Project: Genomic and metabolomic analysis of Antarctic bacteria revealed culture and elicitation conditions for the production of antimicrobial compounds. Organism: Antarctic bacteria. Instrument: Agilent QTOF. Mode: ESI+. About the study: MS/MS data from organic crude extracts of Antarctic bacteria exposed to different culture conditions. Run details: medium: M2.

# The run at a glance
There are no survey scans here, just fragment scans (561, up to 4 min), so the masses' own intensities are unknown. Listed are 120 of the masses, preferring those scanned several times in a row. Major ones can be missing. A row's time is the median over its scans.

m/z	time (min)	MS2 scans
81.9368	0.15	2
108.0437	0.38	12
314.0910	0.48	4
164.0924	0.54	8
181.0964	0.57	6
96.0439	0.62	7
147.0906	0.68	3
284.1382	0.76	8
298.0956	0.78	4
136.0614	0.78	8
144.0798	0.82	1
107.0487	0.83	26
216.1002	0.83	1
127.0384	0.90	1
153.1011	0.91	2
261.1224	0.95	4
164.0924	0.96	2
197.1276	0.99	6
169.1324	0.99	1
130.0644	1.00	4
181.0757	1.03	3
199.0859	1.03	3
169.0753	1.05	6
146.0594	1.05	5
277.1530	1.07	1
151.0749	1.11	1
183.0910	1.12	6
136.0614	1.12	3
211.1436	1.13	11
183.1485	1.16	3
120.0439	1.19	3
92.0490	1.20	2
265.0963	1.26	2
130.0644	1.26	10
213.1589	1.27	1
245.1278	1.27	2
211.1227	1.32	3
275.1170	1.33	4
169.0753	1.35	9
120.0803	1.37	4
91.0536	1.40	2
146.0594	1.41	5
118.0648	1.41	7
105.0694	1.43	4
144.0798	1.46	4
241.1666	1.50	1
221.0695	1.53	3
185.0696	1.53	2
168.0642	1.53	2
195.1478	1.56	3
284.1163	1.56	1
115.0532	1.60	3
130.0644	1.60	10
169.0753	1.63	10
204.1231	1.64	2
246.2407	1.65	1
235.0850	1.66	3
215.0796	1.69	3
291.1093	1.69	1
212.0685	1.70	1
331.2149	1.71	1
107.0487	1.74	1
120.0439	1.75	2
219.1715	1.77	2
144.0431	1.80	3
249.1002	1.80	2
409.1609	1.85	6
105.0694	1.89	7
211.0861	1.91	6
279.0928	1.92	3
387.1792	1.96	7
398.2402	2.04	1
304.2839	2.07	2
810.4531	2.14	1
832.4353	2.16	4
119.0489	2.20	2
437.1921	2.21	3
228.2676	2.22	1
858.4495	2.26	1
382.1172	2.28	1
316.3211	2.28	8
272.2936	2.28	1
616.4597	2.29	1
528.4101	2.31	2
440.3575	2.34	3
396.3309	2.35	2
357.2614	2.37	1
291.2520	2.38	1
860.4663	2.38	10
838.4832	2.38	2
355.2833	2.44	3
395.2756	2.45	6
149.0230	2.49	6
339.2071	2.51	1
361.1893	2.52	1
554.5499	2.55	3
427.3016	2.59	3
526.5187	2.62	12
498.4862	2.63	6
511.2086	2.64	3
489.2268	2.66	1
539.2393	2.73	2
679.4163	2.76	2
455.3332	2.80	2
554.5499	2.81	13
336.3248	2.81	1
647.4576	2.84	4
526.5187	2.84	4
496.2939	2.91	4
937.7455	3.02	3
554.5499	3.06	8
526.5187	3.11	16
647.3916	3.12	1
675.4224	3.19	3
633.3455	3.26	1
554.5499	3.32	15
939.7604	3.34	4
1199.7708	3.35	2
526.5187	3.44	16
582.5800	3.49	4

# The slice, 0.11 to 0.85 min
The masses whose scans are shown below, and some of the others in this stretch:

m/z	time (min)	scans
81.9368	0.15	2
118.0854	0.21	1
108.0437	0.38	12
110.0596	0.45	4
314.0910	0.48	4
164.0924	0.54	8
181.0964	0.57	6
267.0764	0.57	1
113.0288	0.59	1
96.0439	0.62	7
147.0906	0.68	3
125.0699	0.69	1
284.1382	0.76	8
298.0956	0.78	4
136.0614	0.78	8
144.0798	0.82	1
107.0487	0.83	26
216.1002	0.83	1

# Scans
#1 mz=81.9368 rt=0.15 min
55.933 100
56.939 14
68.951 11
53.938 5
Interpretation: Reads as inorganic or metal-containing ion.

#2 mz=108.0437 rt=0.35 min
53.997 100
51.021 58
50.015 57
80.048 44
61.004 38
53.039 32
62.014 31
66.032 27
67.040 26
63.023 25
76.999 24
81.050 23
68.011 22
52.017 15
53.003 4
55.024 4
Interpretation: Ion C6H6NO+, likely [M+H]+ of C6H5NO; structure open.
Fragment ions:
  53.003 C3HO+ loss of C3H5N
  53.039 C4H5+ loss of C2HNO
  53.997 C2NO+ loss of C4H6
  63.023 C5H3+ loss of CH3NO
  66.032 C4H4N+ loss of C2H2O

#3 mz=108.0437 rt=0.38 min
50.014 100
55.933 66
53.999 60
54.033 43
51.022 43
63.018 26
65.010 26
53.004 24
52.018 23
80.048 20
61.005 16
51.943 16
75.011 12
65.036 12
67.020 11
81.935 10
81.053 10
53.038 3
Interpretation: Ion C6H6NO+, likely [M+H]+ of C6H5NO; structure open.
Fragment ions:
  51.022 C4H3+ loss of C2H3NO
  53.004 C3HO+ loss of C3H5N
  53.999 C2NO+ loss of C4H6
  54.033 C3H4N+ loss of C3H2O
  80.048 C5H6N+ loss of CO

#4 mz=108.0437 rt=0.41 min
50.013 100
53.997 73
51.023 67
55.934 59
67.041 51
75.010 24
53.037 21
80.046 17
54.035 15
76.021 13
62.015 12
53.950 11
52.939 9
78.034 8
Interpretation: Ion C6H6NO+, likely [M+H]+ of C6H5NO; structure open.
Fragment ions:
  51.023 C4H3+ loss of C2H3NO
  53.997 C2NO+ loss of C4H6
  54.035 C3H4N+ loss of C3H2O
  78.034 C5H4N+ loss of CH2O

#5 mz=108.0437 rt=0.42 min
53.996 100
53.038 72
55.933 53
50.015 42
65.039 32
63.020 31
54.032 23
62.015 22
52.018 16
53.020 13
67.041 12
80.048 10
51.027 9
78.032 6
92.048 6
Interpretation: Ion C6H6NO+, likely [M+H]+ of C6H5NO; structure open.
Fragment ions:
  52.018 C3H2N+ loss of C3H4O
  53.038 C4H5+ loss of C2HNO
  53.996 C2NO+ loss of C4H6
  65.039 C5H5+ loss of HNCO
  78.032 C5H4N+ loss of CH2O
  80.048 C5H6N+ loss of CO

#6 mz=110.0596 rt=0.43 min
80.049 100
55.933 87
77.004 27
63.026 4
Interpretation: Ion C6H8NO+, likely [M+H]+ of C6H7NO; structure open. Much of the strong signal is not assigned to this ion.

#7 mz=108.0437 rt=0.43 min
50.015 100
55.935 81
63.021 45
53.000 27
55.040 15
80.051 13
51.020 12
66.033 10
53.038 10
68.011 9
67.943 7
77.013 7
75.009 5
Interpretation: Ion C6H6NO+, likely [M+H]+ of C6H5NO; structure open. This scan alone may not settle the call.
Fragment ions:
  53.000 C3HO+ loss of C3H5N
  53.038 C4H5+ loss of C2HNO
  66.033 C4H4N+ loss of C2H2O

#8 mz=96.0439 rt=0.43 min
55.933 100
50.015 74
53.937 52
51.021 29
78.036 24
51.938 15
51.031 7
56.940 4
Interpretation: Tentative composition C5H6NO+. Much of the strong signal is not assigned to this ion.

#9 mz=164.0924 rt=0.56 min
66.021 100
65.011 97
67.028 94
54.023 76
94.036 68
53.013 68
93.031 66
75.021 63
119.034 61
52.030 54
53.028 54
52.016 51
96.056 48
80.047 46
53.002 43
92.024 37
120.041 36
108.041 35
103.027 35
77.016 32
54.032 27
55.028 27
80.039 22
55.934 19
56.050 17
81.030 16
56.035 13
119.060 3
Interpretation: [M+H]+ of C7H9N5; best candidate, uncertain: 6-dimethylaminopurine, CN(C)c1ncnc2nc[nH]c12. Much of the strong signal is not assigned to this ion.

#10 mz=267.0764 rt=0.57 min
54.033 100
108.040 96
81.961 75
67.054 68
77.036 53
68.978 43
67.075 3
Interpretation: Tentative composition C15H11N2O3+. This scan alone may not settle the call. Much of the strong signal is not assigned to this ion.

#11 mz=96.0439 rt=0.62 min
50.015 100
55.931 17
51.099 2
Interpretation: The ion is C5H6NO+. This scan alone may not settle the call.

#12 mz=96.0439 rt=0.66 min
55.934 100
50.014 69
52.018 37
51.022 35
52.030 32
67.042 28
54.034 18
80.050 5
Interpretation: Tentative composition C5H6NO+.
Fragment ions:
  51.022 C4H3+ loss of CH3NO
  52.018 C3H2N+ loss of C2H4O
  54.034 C3H4N+ loss of C2H2O

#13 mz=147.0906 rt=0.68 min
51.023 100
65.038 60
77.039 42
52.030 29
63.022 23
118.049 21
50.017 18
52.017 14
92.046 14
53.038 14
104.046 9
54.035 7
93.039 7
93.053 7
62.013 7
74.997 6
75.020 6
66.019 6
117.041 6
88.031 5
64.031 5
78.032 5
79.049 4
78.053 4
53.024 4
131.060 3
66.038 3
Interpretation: [M+H]+ of C9H10N2; best candidate, uncertain: Dimethylbenzimidazole, Cc1cc2nc[nH]c2cc1C.
Structure candidates for C9H10N2 [M+H]+, most likely first:
  Dimethylbenzimidazole, Cc1cc2nc[nH]c2cc1C: 0.51
  1,3-Dimethylpyrrolo[1,2-a]pyrazine, Cc1cn2cccc2c(C)n1: 0.06
  3,4-Dimethylpyrrolo[1,2-a]pyrazine, Cc1ncc2cccn2c1C: 0.05
  none of these: 0.38
Fragment ions:
  51.023 C4H3+ loss of C5H8N2
  52.017 C3H2N+ loss of C6H9N
  53.038 C4H5+ loss of C5H6N2
  63.022 C5H3+ loss of C4H8N2
  65.038 C5H5+ loss of C4H6N2
  77.039 C6H5+ loss of C3H6N2

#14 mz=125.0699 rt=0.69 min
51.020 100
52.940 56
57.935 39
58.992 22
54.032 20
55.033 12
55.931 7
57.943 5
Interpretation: Tentative composition C6H9N2O+. This scan alone may not settle the call. Much of the strong signal is not assigned to this ion.

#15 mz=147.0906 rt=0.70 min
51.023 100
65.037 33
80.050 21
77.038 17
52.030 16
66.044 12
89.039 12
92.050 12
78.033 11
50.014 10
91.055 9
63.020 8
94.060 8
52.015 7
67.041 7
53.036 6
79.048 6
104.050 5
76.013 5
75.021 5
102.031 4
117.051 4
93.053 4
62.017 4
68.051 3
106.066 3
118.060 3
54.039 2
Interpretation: Ion C9H11N2+, likely [M+H]+ of C9H10N2; structure open.
Structure candidates for C9H10N2 [M+H]+, most likely first:
  Dimethylbenzimidazole, Cc1cc2nc[nH]c2cc1C: 0.27
  4,5-dimethyl-1H-benzimidazole, Cc1ccc2[nH]cnc2c1C: 0.05
  2,6-dimethyl-1H-benzimidazole, Cc1ccc2nc(C)[nH]c2c1: 0.04
  none of these: 0.64
Fragment ions:
  51.023 C4H3+ loss of C5H8N2
  65.037 C5H5+ loss of C4H6N2
  77.038 C6H5+ loss of C3H6N2
  78.033 C5H4N+ loss of C4H7N
  80.050 C5H6N+ loss of C4H5N
  89.039 C7H5+ loss of C2H6N2
  91.055 C7H7+ loss of C2H4N2
  92.050 C6H6N+ loss of C3H5N
  104.050 C7H6N+ loss of C2H5N

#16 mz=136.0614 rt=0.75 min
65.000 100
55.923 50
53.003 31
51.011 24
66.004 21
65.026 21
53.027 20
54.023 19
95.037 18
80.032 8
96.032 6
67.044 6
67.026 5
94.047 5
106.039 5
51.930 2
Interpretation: The ion is C5H6N5+. This scan alone may not settle the call. Much of the strong signal is not assigned to this ion.

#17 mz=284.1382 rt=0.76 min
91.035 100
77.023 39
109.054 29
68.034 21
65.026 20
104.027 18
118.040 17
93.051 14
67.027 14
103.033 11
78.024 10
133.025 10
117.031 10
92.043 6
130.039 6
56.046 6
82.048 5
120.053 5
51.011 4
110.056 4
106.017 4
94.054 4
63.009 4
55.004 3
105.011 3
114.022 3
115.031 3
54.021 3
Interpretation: The ion is C16H18N3O2+. This scan alone may not settle the call. Much of the strong signal is not assigned to this ion.

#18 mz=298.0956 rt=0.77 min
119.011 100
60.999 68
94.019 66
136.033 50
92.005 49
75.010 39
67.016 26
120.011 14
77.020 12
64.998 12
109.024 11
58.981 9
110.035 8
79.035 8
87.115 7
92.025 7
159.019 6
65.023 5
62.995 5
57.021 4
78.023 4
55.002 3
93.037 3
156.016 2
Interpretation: Ion C11H16N5O3S+, likely [M+H]+ of C11H15N5O3S; structure open. This scan alone may not settle the call.
Structure candidates for C11H15N5O3S [M+H]+, most likely first:
  5'-methylthioadenosine, CSCC1OC(n2cnc3c(N)ncnc32)C(O)C1O: 0.48
  none of these: 0.52
Fragment ions:
  65.023 CH5O3+
  92.025 C4H2N3+
  110.035 C4H4N3O+ loss of C7H12N2O2S

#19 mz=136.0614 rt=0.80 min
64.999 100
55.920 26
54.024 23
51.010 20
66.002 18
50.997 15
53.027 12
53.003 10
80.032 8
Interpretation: The ion is C5H6N5+. This scan alone may not settle the call. Much of the strong signal is not assigned to this ion.

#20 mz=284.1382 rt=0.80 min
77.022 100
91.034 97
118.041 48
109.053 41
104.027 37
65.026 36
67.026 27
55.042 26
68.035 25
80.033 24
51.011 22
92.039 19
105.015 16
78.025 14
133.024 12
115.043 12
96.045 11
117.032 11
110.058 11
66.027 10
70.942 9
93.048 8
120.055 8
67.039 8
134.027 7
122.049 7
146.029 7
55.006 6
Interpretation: Ion C16H18N3O2+, likely [M+H]+ of C16H17N3O2; structure open. This scan alone may not settle the call.
Fragment ions:
  96.045 C5H6NO+ loss of C11H12N2O
  117.032 C8H5O+ loss of C8H13N3O
  118.041 C6H4N3+ loss of C10H14O2
  120.055 C6H6N3+ loss of C10H12O2

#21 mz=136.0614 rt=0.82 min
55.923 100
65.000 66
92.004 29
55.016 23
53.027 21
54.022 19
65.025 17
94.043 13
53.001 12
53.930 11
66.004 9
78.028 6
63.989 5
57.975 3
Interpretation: Tentative composition C5H6N5+. Much of the strong signal is not assigned to this ion.

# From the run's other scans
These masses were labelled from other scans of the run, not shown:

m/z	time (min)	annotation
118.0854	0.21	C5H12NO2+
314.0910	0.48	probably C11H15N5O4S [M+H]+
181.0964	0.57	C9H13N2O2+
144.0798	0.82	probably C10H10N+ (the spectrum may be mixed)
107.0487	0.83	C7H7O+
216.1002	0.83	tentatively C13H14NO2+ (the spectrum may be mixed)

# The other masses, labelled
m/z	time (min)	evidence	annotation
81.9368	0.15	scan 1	probably an inorganic or metal-containing ion
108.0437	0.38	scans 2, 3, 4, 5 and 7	probably C6H5NO [M+H]+
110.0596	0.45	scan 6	probably C6H7NO [M+H]+ (the spectrum may be mixed)
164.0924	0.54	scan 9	tentatively 6-dimethylaminopurine, C7H9N5 [M+H]+ (the spectrum may be mixed)
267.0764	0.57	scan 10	tentatively C15H11N2O3+ (the spectrum may be mixed)
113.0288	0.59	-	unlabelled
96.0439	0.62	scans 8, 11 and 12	tentatively C5H6NO+ (the spectrum may be mixed)
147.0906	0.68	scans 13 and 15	tentatively Dimethylbenzimidazole, C9H10N2 [M+H]+
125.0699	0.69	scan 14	tentatively C6H9N2O+ (the spectrum may be mixed)
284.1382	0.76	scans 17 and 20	probably C16H17N3O2 [M+H]+
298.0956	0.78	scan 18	probably C11H15N5O3S [M+H]+
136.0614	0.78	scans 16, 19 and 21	probably C5H6N5+ (the spectrum may be mixed)